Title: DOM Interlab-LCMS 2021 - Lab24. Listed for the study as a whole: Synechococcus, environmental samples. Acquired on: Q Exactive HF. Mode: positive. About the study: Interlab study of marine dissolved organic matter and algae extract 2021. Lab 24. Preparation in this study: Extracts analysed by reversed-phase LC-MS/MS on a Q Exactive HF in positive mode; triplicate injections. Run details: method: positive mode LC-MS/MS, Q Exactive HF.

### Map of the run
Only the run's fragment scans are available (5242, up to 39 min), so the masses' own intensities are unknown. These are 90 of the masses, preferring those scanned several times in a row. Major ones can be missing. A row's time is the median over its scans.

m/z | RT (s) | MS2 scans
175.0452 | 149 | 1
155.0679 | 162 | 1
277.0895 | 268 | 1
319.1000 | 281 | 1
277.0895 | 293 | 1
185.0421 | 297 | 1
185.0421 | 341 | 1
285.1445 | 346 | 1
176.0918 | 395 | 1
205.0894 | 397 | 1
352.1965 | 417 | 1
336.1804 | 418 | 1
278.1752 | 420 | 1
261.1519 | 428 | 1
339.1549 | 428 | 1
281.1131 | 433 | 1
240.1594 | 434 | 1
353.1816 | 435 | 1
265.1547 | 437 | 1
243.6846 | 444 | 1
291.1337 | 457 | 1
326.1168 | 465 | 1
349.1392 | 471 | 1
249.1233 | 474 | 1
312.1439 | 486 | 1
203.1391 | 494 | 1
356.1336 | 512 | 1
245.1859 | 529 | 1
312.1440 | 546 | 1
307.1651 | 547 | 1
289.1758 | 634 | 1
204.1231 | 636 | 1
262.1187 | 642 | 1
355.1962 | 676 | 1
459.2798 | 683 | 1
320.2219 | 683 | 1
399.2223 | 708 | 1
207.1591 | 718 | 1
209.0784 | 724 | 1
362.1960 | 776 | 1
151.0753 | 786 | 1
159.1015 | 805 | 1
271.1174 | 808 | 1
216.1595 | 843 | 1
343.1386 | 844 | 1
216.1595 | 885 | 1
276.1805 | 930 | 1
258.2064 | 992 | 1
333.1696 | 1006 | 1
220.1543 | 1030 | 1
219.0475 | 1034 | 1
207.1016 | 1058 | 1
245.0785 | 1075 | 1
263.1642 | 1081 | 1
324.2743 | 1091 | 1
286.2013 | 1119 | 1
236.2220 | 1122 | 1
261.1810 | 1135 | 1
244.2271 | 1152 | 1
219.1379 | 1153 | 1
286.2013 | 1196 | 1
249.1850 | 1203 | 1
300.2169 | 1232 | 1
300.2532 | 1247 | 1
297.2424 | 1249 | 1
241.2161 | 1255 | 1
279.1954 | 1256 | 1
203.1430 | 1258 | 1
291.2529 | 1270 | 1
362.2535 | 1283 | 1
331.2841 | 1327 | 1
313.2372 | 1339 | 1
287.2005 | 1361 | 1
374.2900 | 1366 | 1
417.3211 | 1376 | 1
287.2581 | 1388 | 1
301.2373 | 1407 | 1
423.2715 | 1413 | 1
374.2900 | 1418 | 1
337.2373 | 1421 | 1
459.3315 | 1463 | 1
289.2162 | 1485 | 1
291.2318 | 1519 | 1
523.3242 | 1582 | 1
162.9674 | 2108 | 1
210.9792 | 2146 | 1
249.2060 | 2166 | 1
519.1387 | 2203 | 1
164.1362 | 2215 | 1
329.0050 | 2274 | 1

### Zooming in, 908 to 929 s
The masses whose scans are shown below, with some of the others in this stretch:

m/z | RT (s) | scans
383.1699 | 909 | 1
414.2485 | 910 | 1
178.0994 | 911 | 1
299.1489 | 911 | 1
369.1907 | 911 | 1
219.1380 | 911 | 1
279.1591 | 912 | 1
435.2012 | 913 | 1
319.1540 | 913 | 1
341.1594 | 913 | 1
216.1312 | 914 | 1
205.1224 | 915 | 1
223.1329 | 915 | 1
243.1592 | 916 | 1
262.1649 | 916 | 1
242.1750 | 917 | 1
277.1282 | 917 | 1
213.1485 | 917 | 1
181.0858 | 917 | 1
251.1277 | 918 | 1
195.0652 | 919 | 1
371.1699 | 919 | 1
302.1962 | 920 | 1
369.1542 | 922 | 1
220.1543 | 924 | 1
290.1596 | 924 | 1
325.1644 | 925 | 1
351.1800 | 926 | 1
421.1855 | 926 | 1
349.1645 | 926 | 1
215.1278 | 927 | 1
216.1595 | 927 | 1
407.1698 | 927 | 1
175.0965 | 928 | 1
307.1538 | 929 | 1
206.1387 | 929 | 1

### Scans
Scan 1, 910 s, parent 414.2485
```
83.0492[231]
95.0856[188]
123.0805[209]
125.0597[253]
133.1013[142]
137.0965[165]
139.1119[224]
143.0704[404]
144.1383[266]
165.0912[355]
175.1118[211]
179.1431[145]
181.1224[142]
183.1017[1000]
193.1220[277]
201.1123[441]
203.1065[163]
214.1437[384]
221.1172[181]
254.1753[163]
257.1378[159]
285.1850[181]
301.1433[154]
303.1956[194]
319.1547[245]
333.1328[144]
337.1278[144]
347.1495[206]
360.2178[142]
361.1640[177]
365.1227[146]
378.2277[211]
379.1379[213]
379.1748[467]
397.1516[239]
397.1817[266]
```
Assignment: Ion C21H36NO7+, likely [M+H]+ of C21H35NO7; structure open.
Peaks: 83.0492 C5H7O+; 95.0856 C7H11+; 123.0805 C8H11O+; 125.0597 C7H9O2+; 133.1013 C10H13+; 137.0965 C9H13O+; 139.1119 C9H15O+; 143.0704 C7H11O3+; 144.1383 C8H18NO+; 165.0912 C10H13O2+; 175.1118 C12H15O+; 179.1431 C12H19O+; 181.1224 C11H17O2+; 183.1017 C10H15O3+; 193.1220 C12H17O2+; 201.1123 C10H17O4+; 203.1065 C13H15O2+; 214.1437 C11H20NO3+; 221.1172 C13H17O3+; 254.1753 C14H24NO3+; 257.1378 C13H21O5+; 285.1850 C19H25O2+; 301.1433 C18H21O4+; 303.1956 C19H27O3+; 319.1547 C18H23O5+; 360.2178 C21H30NO4+ loss of 3 H2O; 378.2277 C21H32NO5+ loss of 2 H2O

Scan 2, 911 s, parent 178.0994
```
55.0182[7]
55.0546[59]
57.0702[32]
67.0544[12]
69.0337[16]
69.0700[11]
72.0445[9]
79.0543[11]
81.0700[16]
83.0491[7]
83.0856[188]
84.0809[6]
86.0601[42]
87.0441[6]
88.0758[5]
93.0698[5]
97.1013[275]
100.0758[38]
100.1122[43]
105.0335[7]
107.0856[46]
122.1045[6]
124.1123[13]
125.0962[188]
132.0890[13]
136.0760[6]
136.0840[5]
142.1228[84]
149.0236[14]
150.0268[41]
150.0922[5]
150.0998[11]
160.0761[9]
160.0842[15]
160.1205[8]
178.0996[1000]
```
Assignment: Tentatively 8-chlorooctanamide, NC(=O)CCCCCCCCl (C8H16ClNO, [M+H]+).
Candidates for C8H16ClNO [M+H]+, with the chance of each: 8-chlorooctanamide, NC(=O)CCCCCCCCl, p=0.62; other, p=0.38
Peaks: 55.0546 C4H7+; 57.0702 C4H9+; 67.0544 C5H7+; 69.0337 C4H5O+; 79.0543 C6H7+; 81.0700 C6H9+; 83.0856 C6H11+ loss of C2H6ClNO; 86.0601 C4H8NO+ loss of C4H9Cl; 97.1013 C7H13+ loss of CH4ClNO; 100.0758 C5H10NO+ loss of C3H7Cl; 100.1122 C6H14N+ loss of C2H3ClO; 124.1123 C8H14N+; 142.1228 C8H16NO+ loss of HCl; 178.0996 C8H17ClNO+ (precursor)

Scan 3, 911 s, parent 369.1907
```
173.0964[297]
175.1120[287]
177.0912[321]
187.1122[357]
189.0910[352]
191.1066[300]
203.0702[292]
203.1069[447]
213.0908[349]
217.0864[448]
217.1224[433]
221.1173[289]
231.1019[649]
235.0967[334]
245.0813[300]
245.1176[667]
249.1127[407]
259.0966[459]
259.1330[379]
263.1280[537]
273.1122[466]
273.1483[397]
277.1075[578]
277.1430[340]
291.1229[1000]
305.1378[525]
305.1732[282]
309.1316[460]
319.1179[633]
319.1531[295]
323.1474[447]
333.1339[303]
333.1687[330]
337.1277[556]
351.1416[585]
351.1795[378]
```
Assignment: Ion C19H29O7+, likely [M+H]+ of C19H28O7; structure open.
Peaks: 173.0964 C12H13O+; 175.1120 C12H15O+; 177.0912 C11H13O2+; 187.1122 C13H15O+; 189.0910 C12H13O2+; 191.1066 C12H15O2+; 203.1069 C13H15O2+; 217.1224 C14H17O2+; 221.1173 C13H17O3+; 235.0967 C13H15O4+; 249.1127 C14H17O4+; 259.1330 C16H19O3+; 263.1280 C15H19O4+; 273.1122 C16H17O4+; 273.1483 C17H21O3+; 277.1430 C16H21O4+ loss of C3H8O3; 291.1229 C16H19O5+; 305.1378 C17H21O5+; 351.1795 C19H27O6+ loss of H2O

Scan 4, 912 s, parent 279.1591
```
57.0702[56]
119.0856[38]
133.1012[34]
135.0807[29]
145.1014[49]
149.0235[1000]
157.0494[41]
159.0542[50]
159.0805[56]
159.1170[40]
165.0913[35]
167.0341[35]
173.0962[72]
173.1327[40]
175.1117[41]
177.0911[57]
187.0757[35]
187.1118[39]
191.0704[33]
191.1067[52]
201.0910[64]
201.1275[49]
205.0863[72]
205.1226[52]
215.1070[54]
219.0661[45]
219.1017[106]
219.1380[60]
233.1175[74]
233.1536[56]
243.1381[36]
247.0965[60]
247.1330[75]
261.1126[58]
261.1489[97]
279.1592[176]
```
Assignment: [M+H]+ of C16H22O4; a weak lead is Dibutyl phthalate, CCCCOC(=O)c1ccccc1C(=O)OCCCC or something close to it. Likely class: Benzene and substituted derivatives.
Peaks: 57.0702 C4H9+; 145.1014 C11H13+; 149.0235 C8H5O3+; 157.0494 C7H9O4+; 159.0805 C11H11O+; 159.1170 C12H15+; 173.0962 C12H13O+; 173.1327 C13H17+; 175.1117 C12H15O+; 177.0911 C11H13O2+; 191.1067 C12H15O2+ loss of C4H8O2; 201.0910 C13H13O2+; 201.1275 C14H17O+ loss of C2H6O3; 205.0863 C12H13O3+ loss of C4H10O; 205.1226 C13H17O2+ loss of C3H6O2; 215.1070 C14H15O2+; 219.1017 C13H15O3+ loss of C3H8O; 219.1380 C14H19O2+ loss of C2H4O2; 233.1175 C14H17O3+ loss of C2H6O; 233.1536 C15H21O2+ loss of CH2O2; 247.1330 C15H19O3+ loss of CH4O; 261.1489 C16H21O3+ loss of H2O; 279.1592 C16H23O4+ (precursor)

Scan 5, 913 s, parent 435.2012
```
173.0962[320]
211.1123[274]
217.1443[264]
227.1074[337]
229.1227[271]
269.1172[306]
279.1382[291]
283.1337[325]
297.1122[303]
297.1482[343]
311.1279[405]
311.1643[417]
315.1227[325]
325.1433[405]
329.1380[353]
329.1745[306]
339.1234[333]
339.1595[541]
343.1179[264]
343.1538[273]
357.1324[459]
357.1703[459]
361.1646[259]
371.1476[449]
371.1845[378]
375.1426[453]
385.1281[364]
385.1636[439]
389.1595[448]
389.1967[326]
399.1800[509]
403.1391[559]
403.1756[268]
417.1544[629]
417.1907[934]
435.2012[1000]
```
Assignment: Ion C23H31O8+, likely [M+H]+ of C23H30O8; structure open.
Peaks: 173.0962 C12H13O+; 211.1123 C15H15O+; 217.1443 C11H21O4+; 227.1074 C15H15O2+; 229.1227 C15H17O2+; 269.1172 C17H17O3+; 283.1337 C18H19O3+; 297.1482 C19H21O3+; 311.1643 C20H23O3+; 315.1227 C18H19O5+; 325.1433 C20H21O4+; 329.1380 C19H21O5+; 329.1745 C20H25O4+; 339.1234 C20H19O5+; 339.1595 C21H23O4+; 343.1538 C20H23O5+ loss of C3H8O3; 357.1703 C21H25O5+ loss of C2H6O3; 361.1646 C20H25O6+ loss of C3H6O2; 371.1845 C22H27O5+ loss of CH2O2 + H2O; 389.1595 C21H25O7+ loss of C2H6O; 389.1967 C22H29O6+ loss of CH2O2; 399.1800 C23H27O6+ loss of 2 H2O; 403.1756 C22H27O7+ loss of CH4O; 417.1907 C23H29O7+ loss of H2O; 435.2012 C23H31O8+ (precursor)

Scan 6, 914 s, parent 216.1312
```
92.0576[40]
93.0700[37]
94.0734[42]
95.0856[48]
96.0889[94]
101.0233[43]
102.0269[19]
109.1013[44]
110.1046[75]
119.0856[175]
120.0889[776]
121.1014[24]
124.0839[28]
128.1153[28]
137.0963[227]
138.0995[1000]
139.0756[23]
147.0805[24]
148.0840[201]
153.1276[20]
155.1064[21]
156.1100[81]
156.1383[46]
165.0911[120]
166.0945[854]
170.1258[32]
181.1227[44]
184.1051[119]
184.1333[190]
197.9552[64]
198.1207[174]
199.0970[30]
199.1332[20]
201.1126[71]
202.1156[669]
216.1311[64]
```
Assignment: The ion is C11H19O4+. What was isolated is the M+1 isotope of that ion.

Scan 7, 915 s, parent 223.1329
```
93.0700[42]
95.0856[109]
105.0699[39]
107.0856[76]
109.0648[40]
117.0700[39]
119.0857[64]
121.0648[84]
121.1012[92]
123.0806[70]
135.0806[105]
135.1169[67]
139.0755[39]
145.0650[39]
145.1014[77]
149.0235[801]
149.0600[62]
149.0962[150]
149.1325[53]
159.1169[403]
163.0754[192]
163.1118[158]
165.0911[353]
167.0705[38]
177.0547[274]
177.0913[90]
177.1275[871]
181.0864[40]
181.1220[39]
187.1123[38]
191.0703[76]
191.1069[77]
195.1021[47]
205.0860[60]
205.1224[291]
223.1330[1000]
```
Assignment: Ion C13H19O3+, likely [M+H]+ of C13H18O3; structure open.
Peaks: 93.0700 C7H9+; 95.0856 C7H11+; 105.0699 C8H9+; 107.0856 C8H11+; 109.0648 C7H9O+; 117.0700 C9H9+; 119.0857 C9H11+; 121.0648 C8H9O+; 121.1012 C9H13+; 123.0806 C8H11O+; 135.0806 C9H11O+ loss of C4H8O2; 135.1169 C10H15+ loss of C3H4O3; 139.0755 C8H11O2+ loss of C5H8O; 145.0650 C10H9O+; 145.1014 C11H13+ loss of C2H6O3; 149.0600 C9H9O2+ loss of C4H10O; 149.0962 C10H13O+ loss of C3H6O2; 149.1325 C11H17+ loss of C2H2O3; 159.1169 C12H15+ loss of CH2O2 + H2O; 163.0754 C10H11O2+ loss of C3H8O; 163.1118 C11H15O+ loss of C2H4O2; 165.0911 C10H13O2+ loss of C3H6O; 167.0705 C9H11O3+ loss of C4H8; 177.0913 C11H13O2+ loss of C2H6O; 177.1275 C12H17O+ loss of CH2O2; 181.0864 C10H13O3+ loss of C3H6; 181.1220 C11H17O2+ loss of C2H2O; 187.1123 C13H15O+ loss of 2 H2O; 191.1069 C12H15O2+ loss of CH4O; 195.1021 C11H15O3+ loss of C2H4; 205.1224 C13H17O2+ loss of H2O; 223.1330 C13H19O3+ (precursor)

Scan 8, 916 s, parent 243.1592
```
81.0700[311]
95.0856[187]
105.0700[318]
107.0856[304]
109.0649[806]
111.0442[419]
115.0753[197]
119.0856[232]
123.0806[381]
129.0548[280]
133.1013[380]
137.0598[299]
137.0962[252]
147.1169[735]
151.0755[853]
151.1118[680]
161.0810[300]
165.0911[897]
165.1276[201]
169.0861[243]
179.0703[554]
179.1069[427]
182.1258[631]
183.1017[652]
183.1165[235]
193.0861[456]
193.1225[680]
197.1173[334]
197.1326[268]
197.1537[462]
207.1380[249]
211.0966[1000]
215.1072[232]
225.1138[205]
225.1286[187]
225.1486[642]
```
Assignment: Ion C13H23O4+, likely [M+H]+ of C13H22O4; structure open.
Peaks: 81.0700 C6H9+; 95.0856 C7H11+; 105.0700 C8H9+; 107.0856 C8H11+; 109.0649 C7H9O+; 111.0442 C6H7O2+; 115.0753 C6H11O2+; 119.0856 C9H11+; 123.0806 C8H11O+; 129.0548 C6H9O3+; 133.1013 C10H13+; 137.0962 C9H13O+; 147.1169 C11H15+; 151.1118 C10H15O+ loss of C3H8O3; 161.0810 C7H13O4+ loss of C6H10; 165.0911 C10H13O2+; 165.1276 C11H17O+ loss of C2H6O3; 169.0861 C9H13O3+ loss of C4H10O; 179.1069 C11H15O2+; 183.1017 C10H15O3+ loss of C3H8O; 193.1225 C12H17O2+; 197.1173 C11H17O3+ loss of C2H6O; 197.1537 C12H21O2+ loss of CH2O2; 207.1380 C13H19O2+ loss of 2 H2O; 225.1486 C13H21O3+ loss of H2O

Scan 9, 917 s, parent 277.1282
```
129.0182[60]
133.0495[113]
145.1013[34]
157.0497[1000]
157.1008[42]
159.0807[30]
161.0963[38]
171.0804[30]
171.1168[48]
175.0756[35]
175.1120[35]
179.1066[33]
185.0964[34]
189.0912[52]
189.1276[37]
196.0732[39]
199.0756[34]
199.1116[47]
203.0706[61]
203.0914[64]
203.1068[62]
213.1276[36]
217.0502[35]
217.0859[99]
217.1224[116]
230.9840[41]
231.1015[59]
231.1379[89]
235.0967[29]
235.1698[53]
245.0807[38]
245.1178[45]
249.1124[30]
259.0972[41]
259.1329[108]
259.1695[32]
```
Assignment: Tentatively Triethyl citrate, CCOC(=O)CC(O)(CC(=O)OCC)C(=O)OCC (C12H20O7, [M+H]+).
Candidates for C12H20O7 [M+H]+, with the chance of each: Triethyl citrate, CCOC(=O)CC(O)(CC(=O)OCC)C(=O)OCC, p=0.59; diethyl 3-hydroxy-3-(2-methoxyacetyl)pentanedioate, CCOC(=O)CC(O)(CC(=O)OCC)C(=O)COC, p=0.03; other, p=0.38
Peaks: 129.0182 C5H5O4+; 133.0495 C5H9O4+; 157.0497 C7H9O4+; 203.0914 C9H15O5+ loss of C3H6O2

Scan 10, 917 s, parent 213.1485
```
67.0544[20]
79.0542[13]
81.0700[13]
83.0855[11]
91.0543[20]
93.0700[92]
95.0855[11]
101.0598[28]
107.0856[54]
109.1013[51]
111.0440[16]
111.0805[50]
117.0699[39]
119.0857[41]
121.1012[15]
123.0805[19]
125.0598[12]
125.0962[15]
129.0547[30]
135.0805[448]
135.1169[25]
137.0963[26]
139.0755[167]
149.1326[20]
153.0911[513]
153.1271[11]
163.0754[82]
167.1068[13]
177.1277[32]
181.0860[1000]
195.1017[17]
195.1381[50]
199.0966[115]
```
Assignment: Ion C12H21O3+, likely [M+H]+ of C12H20O3; structure open.
Peaks: 93.0700 C7H9+; 107.0856 C8H11+; 109.1013 C8H13+; 111.0805 C7H11O+; 119.0857 C9H11+; 135.0805 C9H11O+; 139.0755 C8H11O2+ loss of C4H10O; 153.0911 C9H13O2+ loss of C3H8O; 195.1381 C12H19O2+ loss of H2O

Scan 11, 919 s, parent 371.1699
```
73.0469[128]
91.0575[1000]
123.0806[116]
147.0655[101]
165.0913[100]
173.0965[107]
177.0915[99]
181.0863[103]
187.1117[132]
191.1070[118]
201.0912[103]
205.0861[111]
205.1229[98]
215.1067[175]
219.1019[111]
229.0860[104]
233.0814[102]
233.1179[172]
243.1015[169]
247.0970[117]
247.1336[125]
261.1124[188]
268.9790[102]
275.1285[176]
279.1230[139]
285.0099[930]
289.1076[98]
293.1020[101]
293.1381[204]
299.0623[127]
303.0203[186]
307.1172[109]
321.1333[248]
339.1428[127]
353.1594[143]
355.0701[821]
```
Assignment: Likely siloxane background ion.

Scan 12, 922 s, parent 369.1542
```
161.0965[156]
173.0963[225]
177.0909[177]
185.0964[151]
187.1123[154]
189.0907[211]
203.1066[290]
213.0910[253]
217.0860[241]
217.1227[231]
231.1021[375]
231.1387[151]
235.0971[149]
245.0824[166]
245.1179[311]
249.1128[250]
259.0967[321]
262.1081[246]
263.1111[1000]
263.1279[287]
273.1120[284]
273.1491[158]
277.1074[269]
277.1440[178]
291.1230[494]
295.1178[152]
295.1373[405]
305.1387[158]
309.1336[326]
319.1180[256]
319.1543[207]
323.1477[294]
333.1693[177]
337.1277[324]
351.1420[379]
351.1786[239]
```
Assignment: Ion C18H25O8+, likely [M+H]+ of C18H24O8; structure open.
Peaks: 161.0965 C11H13O+; 173.0963 C12H13O+; 177.0909 C11H13O2+; 185.0964 C13H13O+; 187.1123 C13H15O+; 189.0907 C12H13O2+; 203.1066 C13H15O2+; 217.0860 C13H13O3+; 217.1227 C14H17O2+; 231.1021 C14H15O3+; 231.1387 C15H19O2+; 235.0971 C13H15O4+; 245.1179 C15H17O3+; 249.1128 C14H17O4+; 259.0967 C15H15O4+; 263.1279 C15H19O4+; 273.1120 C16H17O4+; 273.1491 C17H21O3+ loss of CH4O5; 277.1074 C15H17O5+ loss of C3H8O3; 277.1440 C16H21O4+ loss of C2H4O4; 291.1230 C16H19O5+ loss of C2H6O3; 295.1178 C15H19O6+ loss of C3H6O2; 305.1387 C17H21O5+ loss of CH2O2 + H2O; 309.1336 C16H21O6+ loss of C2H4O2; 319.1180 C17H19O6+; 337.1277 C17H21O7+ loss of CH4O

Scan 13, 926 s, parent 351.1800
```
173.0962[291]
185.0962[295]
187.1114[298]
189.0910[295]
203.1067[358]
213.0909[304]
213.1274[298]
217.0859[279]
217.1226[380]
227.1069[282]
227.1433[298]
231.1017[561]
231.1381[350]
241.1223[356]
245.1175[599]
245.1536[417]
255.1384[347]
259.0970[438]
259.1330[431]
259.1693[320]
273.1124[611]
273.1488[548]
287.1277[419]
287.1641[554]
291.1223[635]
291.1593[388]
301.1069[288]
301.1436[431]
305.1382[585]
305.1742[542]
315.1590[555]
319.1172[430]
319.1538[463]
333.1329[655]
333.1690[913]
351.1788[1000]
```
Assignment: Ion C19H27O6+, likely [M+H]+ of C19H26O6; structure open.
Peaks: 173.0962 C12H13O+; 185.0962 C13H13O+; 187.1114 C13H15O+; 189.0910 C12H13O2+; 203.1067 C13H15O2+; 213.1274 C15H17O+; 217.0859 C13H13O3+; 217.1226 C14H17O2+; 227.1433 C16H19O+; 231.1017 C14H15O3+; 231.1381 C15H19O2+; 241.1223 C16H17O2+; 245.1175 C15H17O3+; 245.1536 C16H21O2+; 255.1384 C17H19O2+; 259.1330 C16H19O3+ loss of C3H8O3; 259.1693 C17H23O2+ loss of C2H4O4; 273.1124 C16H17O4+; 273.1488 C17H21O3+ loss of C2H6O3; 287.1277 C17H19O4+; 287.1641 C18H23O3+ loss of CH2O2 + H2O; 291.1223 C16H19O5+ loss of C3H8O; 291.1593 C17H23O4+ loss of C2H4O2; 301.1436 C18H21O4+; 305.1382 C17H21O5+ loss of C2H6O; 305.1742 C18H25O4+ loss of CH2O2; 315.1590 C19H23O4+ loss of 2 H2O; 319.1538 C18H23O5+ loss of CH4O; 333.1690 C19H25O5+ loss of H2O; 351.1788 C19H27O6+ (precursor)

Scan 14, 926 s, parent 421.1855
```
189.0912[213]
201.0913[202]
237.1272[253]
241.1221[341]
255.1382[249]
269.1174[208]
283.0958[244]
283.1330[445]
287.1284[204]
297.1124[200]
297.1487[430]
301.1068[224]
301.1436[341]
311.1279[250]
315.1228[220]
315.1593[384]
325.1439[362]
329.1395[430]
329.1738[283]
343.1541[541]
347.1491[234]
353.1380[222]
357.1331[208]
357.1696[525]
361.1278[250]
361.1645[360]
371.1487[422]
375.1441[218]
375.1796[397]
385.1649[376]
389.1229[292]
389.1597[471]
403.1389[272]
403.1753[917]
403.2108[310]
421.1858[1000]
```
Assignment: Ion C22H29O8+, likely [M+H]+ of C22H28O8; structure open.
Peaks: 189.0912 C12H13O2+; 201.0913 C13H13O2+; 237.1272 C17H17O+; 241.1221 C16H17O2+; 255.1382 C17H19O2+; 269.1174 C17H17O3+; 283.1330 C18H19O3+; 287.1284 C17H19O4+; 297.1487 C19H21O3+; 301.1068 C17H17O5+; 301.1436 C18H21O4+; 311.1279 C19H19O4+; 315.1228 C18H19O5+; 315.1593 C19H23O4+; 325.1439 C20H21O4+; 329.1395 C19H21O5+ loss of C3H8O3; 343.1541 C20H23O5+ loss of C2H6O3; 347.1491 C19H23O6+ loss of C3H6O2; 353.1380 C21H21O5+; 357.1331 C20H21O6+; 357.1696 C21H25O5+ loss of CH2O2 + H2O; 361.1278 C19H21O7+ loss of C3H8O; 361.1645 C20H25O6+ loss of C2H4O2; 371.1487 C21H23O6+; 375.1441 C20H23O7+ loss of C2H6O; 375.1796 C21H27O6+ loss of CH2O2; 385.1649 C22H25O6+ loss of 2 H2O; 389.1597 C21H25O7+ loss of CH4O; 403.1753 C22H27O7+ loss of H2O; 421.1858 C22H29O8+ (precursor)

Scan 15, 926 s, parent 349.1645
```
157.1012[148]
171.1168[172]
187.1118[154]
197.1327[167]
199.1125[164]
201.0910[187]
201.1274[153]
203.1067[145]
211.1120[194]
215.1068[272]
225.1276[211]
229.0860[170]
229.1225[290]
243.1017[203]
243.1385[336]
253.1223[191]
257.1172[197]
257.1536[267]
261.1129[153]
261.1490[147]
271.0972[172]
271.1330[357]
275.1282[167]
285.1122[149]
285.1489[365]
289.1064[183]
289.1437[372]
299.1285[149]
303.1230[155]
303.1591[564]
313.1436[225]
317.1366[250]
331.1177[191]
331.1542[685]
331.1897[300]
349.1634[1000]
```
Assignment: The ion is C19H25O6+.
Peaks: 157.1012 C12H13+; 171.1168 C13H15+; 187.1118 C13H15O+; 197.1327 C15H17+; 199.1125 C14H15O+; 201.0910 C13H13O2+; 201.1274 C14H17O+; 203.1067 C13H15O2+; 211.1120 C15H15O+; 215.1068 C14H15O2+; 225.1276 C16H17O+; 229.0860 C14H13O3+; 229.1225 C15H17O2+; 243.1017 C15H15O3+; 243.1385 C16H19O2+; 253.1223 C17H17O2+; 257.1172 C16H17O3+ loss of C3H8O3; 257.1536 C17H21O2+ loss of C2H4O4; 261.1129 C15H17O4+ loss of C4H8O2; 261.1490 C16H21O3+ loss of C3H4O3; 271.0972 C16H15O4+; 271.1330 C17H19O3+ loss of C2H6O3; 275.1282 C16H19O4+ loss of C3H6O2; 285.1122 C17H17O4+; 285.1489 C18H21O3+ loss of CH2O2 + H2O; 289.1064 C16H17O5+ loss of C3H8O; 289.1437 C17H21O4+ loss of C2H4O2; 299.1285 C18H19O4+; 303.1230 C17H19O5+ loss of C2H6O; 303.1591 C18H23O4+ loss of CH2O2; 313.1436 C19H21O4+ loss of 2 H2O; 331.1542 C19H23O5+ loss of H2O; 349.1634 C19H25O6+ (precursor)

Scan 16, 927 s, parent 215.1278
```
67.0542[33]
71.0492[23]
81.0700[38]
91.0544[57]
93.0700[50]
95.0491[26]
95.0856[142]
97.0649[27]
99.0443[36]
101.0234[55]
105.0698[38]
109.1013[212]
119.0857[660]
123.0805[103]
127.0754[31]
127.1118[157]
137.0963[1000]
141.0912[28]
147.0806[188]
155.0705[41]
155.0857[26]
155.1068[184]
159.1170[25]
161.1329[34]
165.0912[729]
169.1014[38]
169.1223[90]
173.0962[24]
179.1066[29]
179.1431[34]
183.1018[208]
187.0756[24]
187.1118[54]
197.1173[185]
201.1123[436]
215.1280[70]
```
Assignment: The ion is C11H19O4+.
Peaks: 91.0544 C7H7+; 93.0700 C7H9+; 95.0856 C7H11+; 101.0234 C4H5O3+; 109.1013 C8H13+; 119.0857 C9H11+; 123.0805 C8H11O+ loss of C3H8O3; 127.1118 C8H15O+ loss of C3H4O3; 137.0963 C9H13O+ loss of C2H6O3; 147.0806 C10H11O+; 155.0705 C8H11O3+ loss of C3H8O; 155.1068 C9H15O2+ loss of C2H4O2; 165.0912 C10H13O2+; 169.1223 C10H17O2+ loss of CH2O2; 183.1018 C10H15O3+ loss of CH4O; 197.1173 C11H17O3+ loss of H2O; 201.1123 C10H17O4+ loss of CH2; 215.1280 C11H19O4+ (precursor)

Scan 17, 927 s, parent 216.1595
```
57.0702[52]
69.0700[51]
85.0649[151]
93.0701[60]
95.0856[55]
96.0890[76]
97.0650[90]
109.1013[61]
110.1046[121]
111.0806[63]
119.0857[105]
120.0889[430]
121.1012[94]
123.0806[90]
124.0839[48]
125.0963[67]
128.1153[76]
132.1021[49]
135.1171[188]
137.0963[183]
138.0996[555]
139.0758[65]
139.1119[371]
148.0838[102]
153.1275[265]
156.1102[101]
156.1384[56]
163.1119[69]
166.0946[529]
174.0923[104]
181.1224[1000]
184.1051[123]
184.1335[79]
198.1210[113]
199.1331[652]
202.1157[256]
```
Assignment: Ion C11H22NO3+, likely [M+NH4]+ of C11H18O3; structure open.
Peaks: 57.0702 C4H9+; 69.0700 C5H9+; 85.0649 C5H9O+; 93.0701 C7H9+; 95.0856 C7H11+; 97.0650 C6H9O+; 109.1013 C8H13+; 111.0806 C7H11O+; 119.0857 C9H11+; 121.1012 C9H13+; 123.0806 C8H11O+; 125.0963 C8H13O+ loss of C3H9NO2; 135.1171 C10H15+; 137.0963 C9H13O+; 139.0758 C8H11O2+; 139.1119 C9H15O+ loss of C2H7NO2; 153.1275 C10H17O+ loss of CH5NO2; 156.1384 C9H18NO+ loss of C2H4O2; 163.1119 C11H15O+ loss of 2 H2O + NH3; 181.1224 C11H17O2+ loss of H2O + NH3; 184.1335 C10H18NO2+ loss of CH4O; 199.1331 C11H19O3+ loss of NH3

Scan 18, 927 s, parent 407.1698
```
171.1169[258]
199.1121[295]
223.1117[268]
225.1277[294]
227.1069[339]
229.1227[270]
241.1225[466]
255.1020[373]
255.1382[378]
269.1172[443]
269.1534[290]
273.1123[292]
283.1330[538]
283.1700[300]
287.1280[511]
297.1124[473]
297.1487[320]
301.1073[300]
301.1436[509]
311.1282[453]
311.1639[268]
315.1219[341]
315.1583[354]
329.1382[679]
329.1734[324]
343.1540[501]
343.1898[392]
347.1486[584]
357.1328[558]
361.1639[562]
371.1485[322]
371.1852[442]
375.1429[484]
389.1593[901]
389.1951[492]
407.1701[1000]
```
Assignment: Ion C21H27O8+, likely [M+H]+ of C21H26O8; structure open.
Peaks: 171.1169 C13H15+; 199.1121 C14H15O+; 223.1117 C16H15O+; 225.1277 C16H17O+; 227.1069 C15H15O2+; 229.1227 C15H17O2+; 241.1225 C16H17O2+; 255.1020 C16H15O3+; 255.1382 C17H19O2+; 269.1172 C17H17O3+; 269.1534 C18H21O2+; 273.1123 C16H17O4+; 283.1330 C18H19O3+; 283.1700 C19H23O2+; 287.1280 C17H19O4+; 297.1124 C18H17O4+; 297.1487 C19H21O3+; 301.1073 C17H17O5+; 301.1436 C18H21O4+; 311.1282 C19H19O4+; 311.1639 C20H23O3+ loss of CH4O5; 329.1382 C19H21O5+ loss of C2H6O3; 343.1540 C20H23O5+ loss of CH2O2 + H2O; 347.1486 C19H23O6+ loss of C2H4O2; 357.1328 C20H21O6+; 361.1639 C20H25O6+ loss of CH2O2; 371.1485 C21H23O6+ loss of 2 H2O; 389.1593 C21H25O7+ loss of H2O; 407.1701 C21H27O8+ (precursor)

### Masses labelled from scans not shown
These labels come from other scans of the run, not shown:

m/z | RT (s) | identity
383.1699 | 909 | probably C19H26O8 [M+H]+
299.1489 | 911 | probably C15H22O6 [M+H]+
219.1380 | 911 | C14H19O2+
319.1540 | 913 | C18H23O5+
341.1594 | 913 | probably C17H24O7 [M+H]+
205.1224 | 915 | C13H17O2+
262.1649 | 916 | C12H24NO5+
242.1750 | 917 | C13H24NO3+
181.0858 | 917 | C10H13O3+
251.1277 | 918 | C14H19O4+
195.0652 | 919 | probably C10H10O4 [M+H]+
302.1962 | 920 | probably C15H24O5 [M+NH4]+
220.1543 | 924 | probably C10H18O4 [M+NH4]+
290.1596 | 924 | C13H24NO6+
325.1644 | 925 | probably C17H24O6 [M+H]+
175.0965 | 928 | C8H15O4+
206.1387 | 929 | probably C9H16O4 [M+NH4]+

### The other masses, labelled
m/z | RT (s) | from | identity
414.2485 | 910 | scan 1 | probably C21H35NO7 [M+H]+
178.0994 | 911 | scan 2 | tentatively 8-chlorooctanamide, C8H16ClNO [M+H]+
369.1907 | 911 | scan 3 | probably C19H28O7 [M+H]+
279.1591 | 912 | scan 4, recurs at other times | tentatively Dibutyl phthalate or an isomer, C16H22O4 [M+H]+, usually a lab contaminant (perhaps background, or a peak's tail)
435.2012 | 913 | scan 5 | probably C23H30O8 [M+H]+
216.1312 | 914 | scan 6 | perhaps an isotope peak of C11H19O4+
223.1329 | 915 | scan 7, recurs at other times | probably C13H18O3 [M+H]+ (perhaps background, or a peak's tail)
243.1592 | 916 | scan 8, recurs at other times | probably C13H22O4 [M+H]+ (perhaps background, or a peak's tail)
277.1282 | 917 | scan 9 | tentatively Triethyl citrate, C12H20O7 [M+H]+, usually a lab contaminant
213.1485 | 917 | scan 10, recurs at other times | probably C12H20O3 [M+H]+ (perhaps background, or a peak's tail)
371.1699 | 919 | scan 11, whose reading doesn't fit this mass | no label
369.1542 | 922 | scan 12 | probably C18H24O8 [M+H]+
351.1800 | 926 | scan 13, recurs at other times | probably C19H26O6 [M+H]+ (perhaps background, or a peak's tail)
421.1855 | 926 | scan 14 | probably C22H28O8 [M+H]+
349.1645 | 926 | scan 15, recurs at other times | C19H25O6+ (perhaps background, or a peak's tail)
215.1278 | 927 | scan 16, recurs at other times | C11H19O4+ (perhaps background, or a peak's tail)
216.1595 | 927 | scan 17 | probably C11H18O3 [M+NH4]+
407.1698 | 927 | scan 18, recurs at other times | probably C21H26O8 [M+H]+ (perhaps background, or a peak's tail)
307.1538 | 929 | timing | probably [M+H-H2O]+ of the molecule that gives 325.1644 (C17H24O6)

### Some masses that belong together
- At 925 s, 2 masses probably come from one molecule, C17H24O6: 325.1644 [M+H]+ and 307.1538 [M+H-H2O]+.